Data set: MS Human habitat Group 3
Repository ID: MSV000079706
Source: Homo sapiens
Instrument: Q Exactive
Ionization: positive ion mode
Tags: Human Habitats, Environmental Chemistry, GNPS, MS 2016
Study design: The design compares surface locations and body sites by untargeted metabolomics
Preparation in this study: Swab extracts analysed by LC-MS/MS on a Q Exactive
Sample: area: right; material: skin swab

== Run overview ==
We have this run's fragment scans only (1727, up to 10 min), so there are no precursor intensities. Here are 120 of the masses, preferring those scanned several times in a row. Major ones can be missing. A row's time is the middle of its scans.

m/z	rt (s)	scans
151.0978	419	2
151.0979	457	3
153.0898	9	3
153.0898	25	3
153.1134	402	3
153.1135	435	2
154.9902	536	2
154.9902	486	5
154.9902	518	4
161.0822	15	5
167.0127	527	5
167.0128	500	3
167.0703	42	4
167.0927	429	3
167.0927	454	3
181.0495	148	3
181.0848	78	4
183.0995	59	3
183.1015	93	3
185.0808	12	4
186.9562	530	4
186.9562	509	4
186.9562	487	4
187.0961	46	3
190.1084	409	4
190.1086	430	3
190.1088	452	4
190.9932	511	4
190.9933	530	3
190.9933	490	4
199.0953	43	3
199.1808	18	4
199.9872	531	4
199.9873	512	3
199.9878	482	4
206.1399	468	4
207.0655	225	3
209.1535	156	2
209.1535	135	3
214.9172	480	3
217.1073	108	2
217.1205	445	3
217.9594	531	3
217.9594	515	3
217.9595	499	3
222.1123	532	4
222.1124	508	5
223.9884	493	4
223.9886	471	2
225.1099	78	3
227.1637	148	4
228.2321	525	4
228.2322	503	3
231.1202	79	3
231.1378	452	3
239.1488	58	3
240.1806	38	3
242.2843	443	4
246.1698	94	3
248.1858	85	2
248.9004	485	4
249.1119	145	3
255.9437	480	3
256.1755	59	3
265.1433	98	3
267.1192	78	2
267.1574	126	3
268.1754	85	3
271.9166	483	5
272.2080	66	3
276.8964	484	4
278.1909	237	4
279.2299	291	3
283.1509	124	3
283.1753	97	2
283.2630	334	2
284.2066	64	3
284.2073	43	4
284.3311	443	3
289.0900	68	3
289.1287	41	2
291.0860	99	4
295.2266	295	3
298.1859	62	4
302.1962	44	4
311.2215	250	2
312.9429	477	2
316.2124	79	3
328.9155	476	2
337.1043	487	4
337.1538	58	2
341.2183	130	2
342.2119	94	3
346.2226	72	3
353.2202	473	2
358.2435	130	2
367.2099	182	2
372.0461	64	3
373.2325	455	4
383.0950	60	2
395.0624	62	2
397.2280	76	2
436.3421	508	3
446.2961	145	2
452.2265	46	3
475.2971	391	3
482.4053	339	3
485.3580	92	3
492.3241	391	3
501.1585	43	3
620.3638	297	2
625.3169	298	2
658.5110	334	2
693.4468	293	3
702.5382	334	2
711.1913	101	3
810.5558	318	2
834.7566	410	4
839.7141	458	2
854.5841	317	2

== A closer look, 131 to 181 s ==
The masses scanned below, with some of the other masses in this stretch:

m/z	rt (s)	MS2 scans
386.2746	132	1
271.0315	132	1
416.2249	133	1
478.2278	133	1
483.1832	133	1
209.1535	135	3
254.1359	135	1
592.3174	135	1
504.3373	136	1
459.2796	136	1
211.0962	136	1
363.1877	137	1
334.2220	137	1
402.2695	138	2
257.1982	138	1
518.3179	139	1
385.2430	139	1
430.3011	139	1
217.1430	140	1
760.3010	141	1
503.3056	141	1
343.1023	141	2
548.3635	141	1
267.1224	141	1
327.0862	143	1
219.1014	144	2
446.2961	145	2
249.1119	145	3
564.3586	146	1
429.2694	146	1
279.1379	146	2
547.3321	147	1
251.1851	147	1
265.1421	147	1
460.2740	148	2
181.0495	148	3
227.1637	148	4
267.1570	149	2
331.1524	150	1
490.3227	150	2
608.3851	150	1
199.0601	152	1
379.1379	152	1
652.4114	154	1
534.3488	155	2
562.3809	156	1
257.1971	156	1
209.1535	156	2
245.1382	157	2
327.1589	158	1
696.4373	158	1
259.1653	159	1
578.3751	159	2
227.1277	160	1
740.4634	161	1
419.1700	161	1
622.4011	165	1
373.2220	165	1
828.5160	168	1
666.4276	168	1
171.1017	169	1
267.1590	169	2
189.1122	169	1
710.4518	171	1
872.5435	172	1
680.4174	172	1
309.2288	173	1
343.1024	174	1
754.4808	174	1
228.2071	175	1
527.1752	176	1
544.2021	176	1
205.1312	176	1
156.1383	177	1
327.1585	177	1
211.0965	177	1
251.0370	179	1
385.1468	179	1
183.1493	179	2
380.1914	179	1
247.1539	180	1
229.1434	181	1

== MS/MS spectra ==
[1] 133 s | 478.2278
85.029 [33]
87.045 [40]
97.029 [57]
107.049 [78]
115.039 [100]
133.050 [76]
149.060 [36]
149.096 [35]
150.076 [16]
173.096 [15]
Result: [M+NH4]+ of C21H32O11; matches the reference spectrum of CC(CCc1ccc(O)cc1)OC1OC(COC2OCC(O)(CO)C2O)C(O)C(O)C1O. No standard was run, so an isomer is possible.
Fragment ions:
173.096: C12H13O+
150.076: C5H12NO4+
149.096: C10H13O+
149.060: C9H9O2+
133.050: C5H9O4+
115.039: C5H7O3+
107.049: C7H7O+
97.029: C5H5O2+
87.045: C4H7O2+
85.029: C4H5O2+

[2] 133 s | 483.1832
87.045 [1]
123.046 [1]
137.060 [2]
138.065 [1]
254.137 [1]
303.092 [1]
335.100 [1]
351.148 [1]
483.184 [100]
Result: Appears at about the same time as scan 1, and together they fit one molecule, C21H32O11, as [M+NH4]+ there and [M+Na]+ here. The ion is then C21H32NaO11+.
Fragment ions:
483.184: C21H32NaO11+ precursor
303.092: C9H19O11+ (loss of C12H13Na)
137.060: C8H9O2+

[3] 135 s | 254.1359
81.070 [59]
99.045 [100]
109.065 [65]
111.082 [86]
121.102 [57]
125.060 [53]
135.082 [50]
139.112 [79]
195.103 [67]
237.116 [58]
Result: Low-mass fragments fit 99.045 C5H7O2+, 81.070 C6H9+.

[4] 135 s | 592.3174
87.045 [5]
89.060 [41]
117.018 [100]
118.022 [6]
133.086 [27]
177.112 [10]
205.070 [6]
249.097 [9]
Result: Likely formula C24H46O15 ([M+NH4]+, ion C24H50NO15+). (p = 0.98). Likely class: Carboxylic acids and derivatives.
Fragment ions:
249.097: C10H17O7+
205.070: C8H13O6+
177.112: C8H17O4+
117.018: C4H5O4+
89.060: C4H9O2+
87.045: C4H7O2+
Possible structures for C24H46O15 [M+NH4]+ (probability):
0.19 O=C(O)C(=O)OCCOCCOCCOCCOCCOCCOCCOCCOCCOCCOCCO (in silico)
0.04 OCCOCCOCCOCCOCCOCCOCCOCCOCCOCCOCCOC12OC1(O)O2
0.77 none of these

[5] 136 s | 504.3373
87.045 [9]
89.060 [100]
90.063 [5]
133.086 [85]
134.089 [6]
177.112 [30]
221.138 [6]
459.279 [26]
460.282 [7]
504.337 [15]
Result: Tentatively CCOCCOCCOCCOCCOCCOCCOCCOCCOCCOCCO (C22H46O11, [M+NH4]+). (p = 0.64).
Fragment ions:
504.337: C22H50NO11+ precursor
459.279: C20H43O11+ (loss of C2H7N)
221.138: C10H21O5+
177.112: C8H17O4+
89.060: C4H9O2+
87.045: C4H7O2+
Possible structures for C22H46O11 [M+NH4]+ (probability):
0.64 CCOCCOCCOCCOCCOCCOCCOCCOCCOCCOCCO
0.03 OCCOCCOCCOCCOCCCCOCCOCCOCCOCCOCCO
0.33 none of these

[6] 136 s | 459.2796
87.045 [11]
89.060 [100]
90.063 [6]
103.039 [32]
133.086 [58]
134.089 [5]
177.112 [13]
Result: [M+H]+ of C20H42O11, probably decaethylene glycol, OCCOCCOCCOCCOCCOCCOCCOCCOCCOCCO. (p = 0.79).
Fragment ions:
177.112: C8H17O4+ (*CCOCCOCCOCCO)
103.039: C4H7O3+
89.060: C4H9O2+ (*CCOCCO)
87.045: C4H7O2+
Possible structures for C20H42O11 [M+H]+ (probability):
0.79 decaethylene glycol, OCCOCCOCCOCCOCCOCCOCCOCCOCCOCCO
0.21 none of these

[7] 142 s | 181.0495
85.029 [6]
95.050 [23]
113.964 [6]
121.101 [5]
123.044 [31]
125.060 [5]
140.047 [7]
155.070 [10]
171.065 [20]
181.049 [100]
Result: Ion formula C9H9O4+; adduct and structure open. Possibly formed in the source. (p = 1.00).
Fragment ions:
181.049: C9H9O4+ precursor
140.047: C7H8O3+•
125.060: C7H9O2+ (loss of C2O2)
123.044: C7H7O2+ (loss of C2H2O2)
95.050: C6H7O+ (loss of C3H2O3)
85.029: C4H5O2+ (loss of C5H4O2)

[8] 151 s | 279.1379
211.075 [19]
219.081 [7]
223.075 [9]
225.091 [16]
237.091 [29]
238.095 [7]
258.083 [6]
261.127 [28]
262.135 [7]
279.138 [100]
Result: Ion formula C19H19O2+; adduct and structure open. (p = 1.00).
Fragment ions:
279.138: C19H19O2+ precursor
262.135: C19H18O+•
261.127: C19H17O+ (loss of H2O)
237.091: C16H13O2+ (loss of C3H6)
225.091: C15H13O2+ (loss of C4H6)
223.075: C15H11O2+ (loss of C4H8)
219.081: C16H11O+ (loss of C3H8O)
211.075: C14H11O2+ (loss of C5H8)

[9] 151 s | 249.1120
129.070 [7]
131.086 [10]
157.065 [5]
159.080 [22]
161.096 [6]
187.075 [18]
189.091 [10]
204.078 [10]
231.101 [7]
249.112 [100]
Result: Ion formula C14H17O4+; adduct and structure open. (p = 1.00).
Fragment ions:
249.112: C14H17O4+ precursor
231.101: C14H15O3+ (loss of H2O)
204.078: C12H12O3+•
189.091: C12H13O2+ (loss of C2H4O2)
187.075: C12H11O2+ (loss of C2H6O2)
161.096: C11H13O+ (loss of C3H4O3)
159.080: C11H11O+ (loss of C3H6O3)
157.065: C11H9O+ (loss of C3H8O3)
131.086: C10H11+ (loss of C4H6O4)
129.070: C10H9+ (loss of C4H8O4)

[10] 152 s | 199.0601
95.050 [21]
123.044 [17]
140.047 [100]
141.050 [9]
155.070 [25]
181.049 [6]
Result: [M+H]+ of Syringic acid (C9H10O5); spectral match. COc1cc(C(=O)O)cc(OC)c1O.
Fragment ions:
181.049: C9H9O4+ (loss of H2O)
155.070: C8H11O3+ (loss of CO2)
140.047: C7H8O3+•
123.044: C7H7O2+ (loss of C2H4O3)
95.050: C6H7O+ (loss of C3H4O4)

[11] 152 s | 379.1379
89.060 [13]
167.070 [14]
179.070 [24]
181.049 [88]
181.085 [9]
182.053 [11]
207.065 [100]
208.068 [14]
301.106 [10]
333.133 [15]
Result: Likely formula C19H22O8 ([M+H]+, ion C19H23O8+). (p = 0.94).
Fragment ions:
333.133: C18H21O6+ (loss of CH2O2)
301.106: C17H17O5+ (loss of C2H6O3)
207.065: C11H11O4+ (loss of C8H12O4)
181.049: C9H9O4+ (loss of C10H14O4)
179.070: C10H11O3+
167.070: C9H11O3+
89.060: C4H9O2+
Possible structures for C19H22O8 [M+H]+ (probability):
0.18 COc1cc(C(=O)C(CO)c2cc(OC)c(O)c(OC)c2)cc(OC)c1O
0.07 COc1cc(C(=O)C(CO)Oc2c(OC)cccc2OC)cc(OC)c1O
0.75 none of these

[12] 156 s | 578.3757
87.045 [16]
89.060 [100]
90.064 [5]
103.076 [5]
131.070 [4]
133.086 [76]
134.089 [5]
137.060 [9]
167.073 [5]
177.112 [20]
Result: Likely formula C25H52O13 ([M+NH4]+, ion C25H56NO13+). (p = 1.00). Likely class: Organooxygen compounds.
Fragment ions:
177.112: C8H17O4+
137.060: C8H9O2+
131.070: C6H11O3+
103.076: C5H11O2+
89.060: C4H9O2+
87.045: C4H7O2+

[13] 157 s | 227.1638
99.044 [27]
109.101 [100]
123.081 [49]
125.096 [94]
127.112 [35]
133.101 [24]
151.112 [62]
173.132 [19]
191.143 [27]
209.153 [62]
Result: Likely formula C13H22O3 ([M+H]+, ion C13H23O3+). (p = 0.90).
Fragment ions:
209.153: C13H21O2+ (loss of H2O)
191.143: C13H19O+ (loss of 2 H2O)
173.132: C13H17+ (loss of 3 H2O)
151.112: C10H15O+ (loss of C3H8O2)
127.112: C8H15O+ (loss of C5H8O2)
125.096: C8H13O+ (loss of C5H10O2)
123.081: C8H11O+ (loss of C5H12O2)
109.101: C8H13+ (loss of C5H10O3)
99.044: C5H7O2+ (loss of C8H16O)
Possible structures for C13H22O3 [M+H]+ (probability):
0.19 6,6-dimethyl-2,5,10-undecanetrione, CC(=O)CCCC(C)(C)C(=O)CCC(C)=O
0.81 none of these

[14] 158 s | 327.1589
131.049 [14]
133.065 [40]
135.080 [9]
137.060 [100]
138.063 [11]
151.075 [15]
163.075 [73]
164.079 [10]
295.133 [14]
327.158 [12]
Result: Ion formula C20H23O4+; adduct and structure open. (p = 1.00).
Fragment ions:
327.158: C20H23O4+ precursor
295.133: C19H19O3+ (loss of CH4O)
163.075: C10H11O2+ (loss of C10H12O2)
151.075: C9H11O2+ (loss of C11H12O2)
137.060: C8H9O2+ (loss of C12H14O2)
135.080: C9H11O+ (loss of C11H12O3)
133.065: C9H9O+ (loss of C11H14O3)
131.049: C9H7O+ (loss of C11H16O3)

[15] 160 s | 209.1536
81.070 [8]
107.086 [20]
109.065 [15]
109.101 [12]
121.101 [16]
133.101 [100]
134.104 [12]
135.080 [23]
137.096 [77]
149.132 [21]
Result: Ion formula C13H21O2+; adduct and structure open. (p = 1.00).
Fragment ions:
149.132: C11H17+ (loss of C2H4O2)
137.096: C9H13O+ (loss of C4H8O)
135.080: C9H11O+ (loss of C4H10O)
121.101: C9H13+ (loss of C4H8O2)
109.101: C8H13+ (loss of C5H8O2)
109.065: C7H9O+ (loss of C6H12O)
107.086: C8H11+ (loss of C5H10O2)
81.070: C6H9+ (loss of C7H12O2)

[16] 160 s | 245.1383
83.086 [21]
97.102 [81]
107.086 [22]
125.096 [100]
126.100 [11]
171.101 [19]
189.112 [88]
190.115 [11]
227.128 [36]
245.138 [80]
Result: Ion formula C12H21O5+; adduct and structure open. (p = 0.99).
Fragment ions:
245.138: C12H21O5+ precursor
227.128: C12H19O4+ (loss of H2O)
189.112: C9H17O4+ (loss of C3H4O)
171.101: C9H15O3+ (loss of C3H6O2)
125.096: C8H13O+ (loss of C4H8O4)
107.086: C8H11+ (loss of C4H10O5)
97.102: C7H13+ (loss of C5H8O5)
83.086: C6H11+ (loss of C6H10O5)

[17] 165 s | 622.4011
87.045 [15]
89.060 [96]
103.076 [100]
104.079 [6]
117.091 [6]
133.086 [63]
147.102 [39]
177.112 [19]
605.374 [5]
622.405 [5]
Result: Tentatively COCCOCCOCCOCCOCCOCCOCCOCCOCCOCCOCCOCCOCCO (C27H56O14, [M+NH4]+). (p = 0.65).
Fragment ions:
622.405: C27H60NO14+ precursor
605.374: C27H57O14+ (loss of NH3)
177.112: C8H17O4+
147.102: C7H15O3+
117.091: C6H13O2+
103.076: C5H11O2+
89.060: C4H9O2+
87.045: C4H7O2+
Possible structures for C27H56O14 [M+NH4]+ (probability):
0.65 COCCOCCOCCOCCOCCOCCOCCOCCOCCOCCOCCOCCOCCO
0.35 none of these

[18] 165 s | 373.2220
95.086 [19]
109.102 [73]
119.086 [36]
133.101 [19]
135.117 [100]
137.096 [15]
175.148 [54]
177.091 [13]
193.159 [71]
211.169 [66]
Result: Likely formula C19H32O7 ([M+H]+, ion C19H33O7+). (p = 0.98).
Fragment ions:
211.169: C13H23O2+ (loss of C6H10O5)
193.159: C13H21O+ (loss of C6H12O6)
177.091: C11H13O2+
175.148: C13H19+ (loss of C6H14O7)
137.096: C9H13O+
135.117: C10H15+
119.086: C9H11+
109.102: C8H13+
95.086: C7H11+
Possible structures for C19H32O7 [M+H]+ (probability):
0.12 CC1=CC(=O)CC(C)(C)C1CCC(C)OC1OC(CO)C(O)C(O)C1O
0.88 none of these

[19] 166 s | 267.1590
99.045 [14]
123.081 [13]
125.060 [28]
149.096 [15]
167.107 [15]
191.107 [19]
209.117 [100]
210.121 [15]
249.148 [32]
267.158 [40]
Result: Ion formula C15H23O4+; adduct and structure open. (p = 1.00).
Fragment ions:
267.158: C15H23O4+ precursor
249.148: C15H21O3+ (loss of H2O)
209.117: C12H17O3+ (loss of C3H6O)
191.107: C12H15O2+ (loss of C3H8O2)
167.107: C10H15O2+ (loss of C5H8O2)
149.096: C10H13O+ (loss of C5H10O3)
125.060: C7H9O2+ (loss of C8H14O2)
123.081: C8H11O+ (loss of C7H12O3)
99.045: C5H7O2+ (loss of C10H16O2)

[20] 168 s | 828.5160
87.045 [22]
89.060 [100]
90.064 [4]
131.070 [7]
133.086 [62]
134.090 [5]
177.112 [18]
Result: [M+NH4]+ of C36H74O19, probably OCCOCCOCCOCCOCCOCCOCCOCCOCCOCCOCCOCCOCCOCCOCCOCCOCCOCCO. (p = 0.70).
Fragment ions:
177.112: C8H17O4+ (*CCOCCOCCOCCO)
131.070: C6H11O3+
89.060: C4H9O2+ (*CCOCCO)
87.045: C4H7O2+
Possible structures for C36H74O19 [M+NH4]+ (probability):
0.70 OCCOCCOCCOCCOCCOCCOCCOCCOCCOCCOCCOCCOCCOCCOCCOCCOCCOCCO
0.30 none of these

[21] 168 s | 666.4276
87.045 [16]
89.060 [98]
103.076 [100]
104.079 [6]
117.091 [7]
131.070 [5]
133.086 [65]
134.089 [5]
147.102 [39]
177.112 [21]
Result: [M+NH4]+ of C29H60O15, probably COCCOCCOCCOCCOCCOCCOCCOCCOCCOCCOCCOCCOCCOCCO. (p = 0.72).
Fragment ions:
177.112: C8H17O4+
147.102: C7H15O3+ (*CCOCCOCCOC)
131.070: C6H11O3+
117.091: C6H13O2+
103.076: C5H11O2+ (*CCOCCOC)
89.060: C4H9O2+
87.045: C4H7O2+
Possible structures for C29H60O15 [M+NH4]+ (probability):
0.72 COCCOCCOCCOCCOCCOCCOCCOCCOCCOCCOCCOCCOCCOCCO
0.28 none of these

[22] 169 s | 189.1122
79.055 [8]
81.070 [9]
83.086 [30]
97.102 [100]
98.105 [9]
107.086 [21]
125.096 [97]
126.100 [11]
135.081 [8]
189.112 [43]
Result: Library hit: Azelaic acid; C9H16O4; [M+H]+; OC(=O)CCCCCCCC(=O)O.
Fragment ions:
189.112: C9H17O4+ precursor
135.081: C9H11O+ (loss of 3 H2O)
125.096: C8H13O+ (loss of CH2O2 + H2O)
107.086: C8H11+
97.102: C7H13+ (loss of C2H4O4)
83.086: C6H11+ (loss of C3H6O4)
81.070: C6H9+ (loss of C3H8O4)
79.055: C6H7+

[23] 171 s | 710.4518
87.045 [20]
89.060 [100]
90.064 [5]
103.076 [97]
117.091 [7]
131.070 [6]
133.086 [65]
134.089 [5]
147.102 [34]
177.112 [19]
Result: Tentatively COCCOCCOCCOCCOCCOCCOCCOCCOCCOCCOCCOCCOCCOCCOCCO (C31H64O16, [M+NH4]+). (p = 0.62). Likely class: Organooxygen compounds.
Fragment ions:
177.112: C8H17O4+
147.102: C7H15O3+
131.070: C6H11O3+
117.091: C6H13O2+
103.076: C5H11O2+
89.060: C4H9O2+
87.045: C4H7O2+
Possible structures for C31H64O16 [M+NH4]+ (probability):
0.62 COCCOCCOCCOCCOCCOCCOCCOCCOCCOCCOCCOCCOCCOCCOCCO
0.38 none of these

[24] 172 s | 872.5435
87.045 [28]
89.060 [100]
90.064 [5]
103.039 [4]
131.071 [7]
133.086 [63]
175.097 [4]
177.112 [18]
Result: [M+NH4]+ of C38H78O20, probably OCCOCCOCCOCCOCCOCCOCCOCCOCCOCCOCCOCCOCCOCCOCCOCCOCCOCCOCCO. (p = 0.73). Likely class: Organooxygen compounds.
Fragment ions:
177.112: C8H17O4+ (*CCOCCOCCOCCO)
175.097: C8H15O4+
131.071: C6H11O3+
103.039: C4H7O3+
89.060: C4H9O2+ (*CCOCCO)
87.045: C4H7O2+
Possible structures for C38H78O20 [M+NH4]+ (probability):
0.73 OCCOCCOCCOCCOCCOCCOCCOCCOCCOCCOCCOCCOCCOCCOCCOCCOCCOCCOCCO
0.27 none of these

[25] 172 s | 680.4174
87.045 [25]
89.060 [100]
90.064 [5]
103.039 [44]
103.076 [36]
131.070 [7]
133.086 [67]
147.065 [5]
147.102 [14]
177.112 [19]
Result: Candidate ion formulas, none certain: C40H58NO8+ 0.14. Low-mass fragments fit 103.076 C5H11O2+, 103.039 C4H7O3+, 89.060 C4H9O2+, 87.045 C4H7O2+.

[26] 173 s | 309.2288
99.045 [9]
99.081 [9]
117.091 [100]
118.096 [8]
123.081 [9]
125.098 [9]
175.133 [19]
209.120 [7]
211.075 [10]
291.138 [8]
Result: Likely formula C15H32O6 ([M+H]+, ion C15H33O6+). (p = 0.87). Likely class: Organooxygen compounds. A better scan would help confirm this.
Fragment ions:
175.133: C9H19O3+ (loss of C6H14O3)
123.081: C8H11O+
117.091: C6H13O2+ (loss of C9H20O4)
99.081: C6H11O+
99.045: C5H7O2+
Possible structures for C15H32O6 [M+H]+ (probability):
0.24 PPG (5), CC(O)COC(C)COC(C)COC(C)COC(C)CO
0.05 OCCCOCCCOCCCOCCCOCCCO
0.03 CC(O)COCC(C)OC(C)COCC(C)OC(C)CO
0.68 none of these

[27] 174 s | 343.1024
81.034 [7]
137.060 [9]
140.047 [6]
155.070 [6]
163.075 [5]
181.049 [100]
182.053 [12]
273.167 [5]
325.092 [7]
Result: [M+H-H2O]+ of C15H20O10; a weak lead is COc1cc(C(=O)OCC2OC(O)C(O)C(O)C2O)cc(OC)c1O or something close to it. (p = 0.58).
Fragment ions:
325.092: C15H17O8+ (loss of H2O)
181.049: C9H9O4+ (loss of C6H10O5)
163.075: C10H11O2+ (loss of C5H8O7)
155.070: C8H11O3+ (loss of C7H8O6)
137.060: C8H9O2+
81.034: C5H5O+

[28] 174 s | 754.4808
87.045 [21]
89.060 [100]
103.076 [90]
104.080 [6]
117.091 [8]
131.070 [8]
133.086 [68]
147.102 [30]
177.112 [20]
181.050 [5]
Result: Likely formula C33H68O17 ([M+NH4]+, ion C33H72NO17+). (p = 0.94).
Fragment ions:
181.050: C9H9O4+
177.112: C8H17O4+
147.102: C7H15O3+
131.070: C6H11O3+
117.091: C6H13O2+
103.076: C5H11O2+
89.060: C4H9O2+
87.045: C4H7O2+
Possible structures for C33H68O17 [M+NH4]+ (probability):
0.48 COCCOCCOCCOCCOCCOCCOCCOCCOCCOCCOCCOCCOCCOCCOCCOCCO
0.52 none of these

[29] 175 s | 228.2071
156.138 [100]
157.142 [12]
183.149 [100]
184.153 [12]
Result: Best ion formula, uncertain: C12H26N3O+. The call may need more than this one scan. (p = 0.71).
Fragment ions:
183.149: C10H19N2O+ (loss of C2H7N)
156.138: C9H18NO+ (loss of C3H8N2)

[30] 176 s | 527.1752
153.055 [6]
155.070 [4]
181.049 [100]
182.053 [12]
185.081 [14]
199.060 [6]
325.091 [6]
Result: [M+H]+ of C24H30O13; a weak lead is COc1cc(C(=O)OCC2OC(Oc3cc(OC)c(OC)c(OC)c3)C(O)C(O)C2O)cc(OC)c1O or something close to it. (p = 0.53). Likely class: Tannins.
Fragment ions:
325.091: C15H17O8+
199.060: C9H11O5+
185.081: C9H13O4+
181.049: C9H9O4+
155.070: C8H11O3+
153.055: C8H9O3+
Possible structures for C24H30O13 [M+H]+ (probability):
0.12 COc1cc(C(=O)OCC2OC(Oc3cc(OC)c(OC)c(OC)c3)C(O)C(O)C2O)cc(OC)c1O
0.04 COc1cc(OC)c(OC2OC(COC(=O)c3cc(OC)c(O)c(OC)c3)C(O)C(O)C2O)c(OC)c1 (in silico)
0.84 none of these

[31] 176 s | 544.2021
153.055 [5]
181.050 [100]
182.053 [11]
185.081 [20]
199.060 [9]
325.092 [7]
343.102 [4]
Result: Appears at about the same time as scan 30, and the two masses fit one molecule, C24H30O13, as [M+H]+ there and [M+NH4]+ here. [M+NH4]+ of C24H30O13; a weak lead is COc1cc(C(=O)OCC2OC(Oc3cc(OC)c(OC)c(OC)c3)C(O)C(O)C2O)cc(OC)c1O or something close to it. (p = 0.53).
Fragment ions:
343.102: C15H19O9+
325.092: C15H17O8+
199.060: C9H11O5+
185.081: C9H13O4+
181.050: C9H9O4+
153.055: C8H9O3+
Possible structures for C24H30O13 [M+NH4]+ (probability):
0.38 COc1cc(C(=O)OCC2OC(Oc3cc(OC)c(OC)c(OC)c3)C(O)C(O)C2O)cc(OC)c1O
0.62 none of these

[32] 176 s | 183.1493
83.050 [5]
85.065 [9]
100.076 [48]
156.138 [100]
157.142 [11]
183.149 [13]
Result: Ion formula C10H19N2O+; adduct and structure open. (p = 1.00).
Fragment ions:
183.149: C10H19N2O+ precursor
156.138: C9H18NO+ (loss of HCN)
100.076: C5H10NO+ (loss of C5H9N)
85.065: C5H9O+ (loss of C5H10N2)
83.050: C5H7O+ (loss of C5H12N2)

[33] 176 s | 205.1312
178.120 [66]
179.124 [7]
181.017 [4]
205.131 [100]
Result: Best ion formula, uncertain: C10H18N2NaO+. (p = 0.85).
Fragment ions:
205.131: C10H18N2NaO+ precursor
178.120: C9H17NNaO+ (loss of HCN)

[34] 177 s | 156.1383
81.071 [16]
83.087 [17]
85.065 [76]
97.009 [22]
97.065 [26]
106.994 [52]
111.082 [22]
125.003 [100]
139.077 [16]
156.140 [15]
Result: Ion formula C9H18NO+; adduct and structure open.

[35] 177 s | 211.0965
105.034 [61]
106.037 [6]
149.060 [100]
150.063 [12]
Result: [M+H]+ of C11H14O4, probably 2-(2-Hydroxyethoxy)ethyl benzoate, O=C(OCCOCCO)c1ccccc1. (p = 0.76).
Fragment ions:
149.060: C9H9O2+ (*CCOC(=O)c1ccccc1)
105.034: C7H5O+ benzoyl
Possible structures for C11H14O4 [M+H]+ (probability):
0.76 2-(2-Hydroxyethoxy)ethyl benzoate, O=C(OCCOCCO)c1ccccc1
0.24 none of these

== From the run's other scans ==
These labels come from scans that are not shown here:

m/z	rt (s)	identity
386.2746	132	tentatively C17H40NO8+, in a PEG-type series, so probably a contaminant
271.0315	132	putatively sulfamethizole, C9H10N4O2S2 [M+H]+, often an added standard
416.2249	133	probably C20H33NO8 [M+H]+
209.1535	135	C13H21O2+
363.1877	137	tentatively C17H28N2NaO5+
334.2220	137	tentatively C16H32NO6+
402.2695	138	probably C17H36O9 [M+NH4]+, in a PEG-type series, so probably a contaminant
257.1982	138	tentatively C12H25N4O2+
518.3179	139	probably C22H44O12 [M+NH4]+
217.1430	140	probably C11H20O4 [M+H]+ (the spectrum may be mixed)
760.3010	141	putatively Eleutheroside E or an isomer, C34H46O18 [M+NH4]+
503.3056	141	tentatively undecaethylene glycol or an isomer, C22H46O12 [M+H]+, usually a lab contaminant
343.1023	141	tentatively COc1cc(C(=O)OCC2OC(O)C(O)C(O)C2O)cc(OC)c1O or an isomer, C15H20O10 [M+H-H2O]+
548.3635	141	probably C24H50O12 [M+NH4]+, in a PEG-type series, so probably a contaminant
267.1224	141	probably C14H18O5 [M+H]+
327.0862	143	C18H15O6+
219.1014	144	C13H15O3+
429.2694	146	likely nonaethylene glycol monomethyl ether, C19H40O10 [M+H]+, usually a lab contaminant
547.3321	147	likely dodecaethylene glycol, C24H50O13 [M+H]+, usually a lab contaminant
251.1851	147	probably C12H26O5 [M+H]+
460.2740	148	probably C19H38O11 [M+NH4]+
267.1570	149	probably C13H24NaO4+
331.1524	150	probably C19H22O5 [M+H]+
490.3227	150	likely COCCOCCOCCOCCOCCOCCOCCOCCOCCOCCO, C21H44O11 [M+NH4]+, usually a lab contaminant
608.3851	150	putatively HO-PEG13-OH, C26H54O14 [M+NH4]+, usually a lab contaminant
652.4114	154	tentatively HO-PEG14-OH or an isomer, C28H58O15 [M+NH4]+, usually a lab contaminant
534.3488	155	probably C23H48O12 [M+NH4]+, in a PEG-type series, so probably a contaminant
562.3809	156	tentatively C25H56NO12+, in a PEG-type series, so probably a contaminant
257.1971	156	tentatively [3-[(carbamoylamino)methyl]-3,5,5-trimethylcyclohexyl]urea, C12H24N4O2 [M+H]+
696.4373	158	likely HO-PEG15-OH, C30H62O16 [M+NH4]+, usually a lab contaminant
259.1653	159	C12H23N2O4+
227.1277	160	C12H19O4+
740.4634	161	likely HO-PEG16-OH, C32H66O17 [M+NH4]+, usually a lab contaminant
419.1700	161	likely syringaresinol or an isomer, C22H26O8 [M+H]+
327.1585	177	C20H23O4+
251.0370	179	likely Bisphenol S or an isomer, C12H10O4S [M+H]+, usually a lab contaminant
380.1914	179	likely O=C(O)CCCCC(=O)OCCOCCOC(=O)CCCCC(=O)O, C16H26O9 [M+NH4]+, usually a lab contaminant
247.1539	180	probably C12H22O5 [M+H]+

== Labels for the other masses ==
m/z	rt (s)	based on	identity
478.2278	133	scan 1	putatively CC(CCc1ccc(O)cc1)OC1OC(COC2OCC(O)(CO)C2O)C(O)C(O)C1O or an isomer, C21H32O11 [M+NH4]+
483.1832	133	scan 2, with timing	probably [M+Na]+ of the molecule that gives 478.2278 (C21H32O11)
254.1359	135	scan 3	not assigned
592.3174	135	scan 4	probably C24H46O15 [M+NH4]+
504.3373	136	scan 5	tentatively CCOCCOCCOCCOCCOCCOCCOCCOCCOCCOCCO, C22H46O11 [M+NH4]+, usually a lab contaminant
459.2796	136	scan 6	likely decaethylene glycol, C20H42O11 [M+H]+, usually a lab contaminant
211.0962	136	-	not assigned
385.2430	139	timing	probably [M+H]+ of the molecule that gives 402.2695 (C17H36O9), in a PEG-type series, so probably a contaminant
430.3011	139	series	probably an ethoxylated polymer, one of a series 44.026 Da apart in neutral mass
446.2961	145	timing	probably [M+NH4]+ of the molecule that gives 429.2694 (likely nonaethylene glycol monomethyl ether), usually a lab contaminant
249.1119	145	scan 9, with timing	probably [M+H-H2O]+ of the molecule that gives 267.1224 (C14H18O5)
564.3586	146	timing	probably [M+NH4]+ of the molecule that gives 547.3321 (likely dodecaethylene glycol), usually a lab contaminant
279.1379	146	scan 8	C19H19O2+
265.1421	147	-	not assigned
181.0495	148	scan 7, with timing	probably [M+H-H2O]+ of the molecule that gives 199.0601 (putatively Syringic acid)
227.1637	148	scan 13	probably C13H22O3 [M+H]+
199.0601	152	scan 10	putatively Syringic acid, C9H10O5 [M+H]+
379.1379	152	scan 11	probably C19H22O8 [M+H]+
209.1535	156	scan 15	C13H21O2+
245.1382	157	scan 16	C12H21O5+
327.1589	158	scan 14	C20H23O4+
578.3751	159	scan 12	probably C25H52O13 [M+NH4]+, in a PEG-type series, so probably a contaminant
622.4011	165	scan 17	tentatively COCCOCCOCCOCCOCCOCCOCCOCCOCCOCCOCCOCCOCCO, C27H56O14 [M+NH4]+, usually a lab contaminant
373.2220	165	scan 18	probably C19H32O7 [M+H]+
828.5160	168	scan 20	likely OCCOCCOCCOCCOCCOCCOCCOCCOCCOCCOCCOCCOCCOCCOCCOCCOCCOCCO, C36H74O19 [M+NH4]+, usually a lab contaminant
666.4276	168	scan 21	likely COCCOCCOCCOCCOCCOCCOCCOCCOCCOCCOCCOCCOCCOCCO, C29H60O15 [M+NH4]+, usually a lab contaminant
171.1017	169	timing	probably [M+H-H2O]+ of the molecule that gives 189.1122 (putatively Azelaic acid)
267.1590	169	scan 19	C15H23O4+
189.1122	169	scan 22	putatively Azelaic acid, C9H16O4 [M+H]+
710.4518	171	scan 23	tentatively COCCOCCOCCOCCOCCOCCOCCOCCOCCOCCOCCOCCOCCOCCOCCO, C31H64O16 [M+NH4]+, usually a lab contaminant
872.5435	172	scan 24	likely OCCOCCOCCOCCOCCOCCOCCOCCOCCOCCOCCOCCOCCOCCOCCOCCOCCOCCOCCO, C38H78O20 [M+NH4]+, usually a lab contaminant
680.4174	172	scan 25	not assigned
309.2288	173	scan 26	probably C15H32O6 [M+H]+
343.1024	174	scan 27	tentatively COc1cc(C(=O)OCC2OC(O)C(O)C(O)C2O)cc(OC)c1O or an isomer, C15H20O10 [M+H-H2O]+
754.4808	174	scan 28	probably C33H68O17 [M+NH4]+, in a PEG-type series, so probably a contaminant
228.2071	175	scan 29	tentatively C12H26N3O+
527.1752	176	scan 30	tentatively COc1cc(C(=O)OCC2OC(Oc3cc(OC)c(OC)c(OC)c3)C(O)C(O)C2O)cc(OC)c1O or an isomer, C24H30O13 [M+H]+
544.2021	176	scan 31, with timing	probably [M+NH4]+ of the molecule that gives 527.1752 (C24H30O13)
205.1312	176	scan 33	tentatively C10H18N2NaO+
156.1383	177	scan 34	probably C9H18NO+
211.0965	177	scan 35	likely 2-(2-Hydroxyethoxy)ethyl benzoate, C11H14O4 [M+H]+, usually a lab contaminant
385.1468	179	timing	probably [M+Na]+ of the molecule that gives 380.1914 (likely O=C(O)CCCCC(=O)OCCOCCOC(=O)CCCCC(=O)O), usually a lab contaminant
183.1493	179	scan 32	C10H19N2O+
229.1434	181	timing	probably [M+H-H2O]+ of the molecule that gives 247.1539 (C12H22O5)

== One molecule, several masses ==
- At 133 s, 2 masses probably come from one molecule, putatively CC(CCc1ccc(O)cc1)OC1OC(COC2OCC(O)(CO)C2O)C(O)C(O)C1O or an isomer (C21H32O11): 478.2278 [M+NH4]+ and 483.1832 [M+Na]+.
- At 138 s, 2 masses probably come from one molecule, C17H36O9, in a PEG-type series, so probably a contaminant: 402.2695 [M+NH4]+ and 385.2430 [M+H]+.
- At 141 s, 2 masses probably come from one molecule, C14H18O5: 267.1224 [M+H]+ and 249.1119 [M+H-H2O]+.
- At 146 s, 2 masses probably come from one molecule, likely nonaethylene glycol monomethyl ether (C19H40O10), usually a lab contaminant: 429.2694 [M+H]+ and 446.2961 [M+NH4]+.
- At 147 s, 2 masses probably come from one molecule, likely dodecaethylene glycol (C24H50O13), usually a lab contaminant: 547.3321 [M+H]+ and 564.3586 [M+NH4]+.
- At 152 s, 2 masses probably come from one molecule, putatively Syringic acid (C9H10O5): 199.0601 [M+H]+ and 181.0495 [M+H-H2O]+.
- At 169 s, 2 masses probably come from one molecule, putatively Azelaic acid (C9H16O4): 189.1122 [M+H]+ and 171.1017 [M+H-H2O]+.
- At 176 s, 2 masses probably come from one molecule, tentatively COc1cc(C(=O)OCC2OC(Oc3cc(OC)c(OC)c(OC)c3)C(O)C(O)C2O)cc(OC)c1O or an isomer (C24H30O13): 527.1752 [M+H]+ and 544.2021 [M+NH4]+.
- At 179 s, 2 masses probably come from one molecule, likely O=C(O)CCCCC(=O)OCCOCCOC(=O)CCCCC(=O)O (C16H26O9), usually a lab contaminant: 380.1914 [M+NH4]+ and 385.1468 [M+Na]+.
- At 180 s, 2 masses probably come from one molecule, C12H22O5: 247.1539 [M+H]+ and 229.1434 [M+H-H2O]+.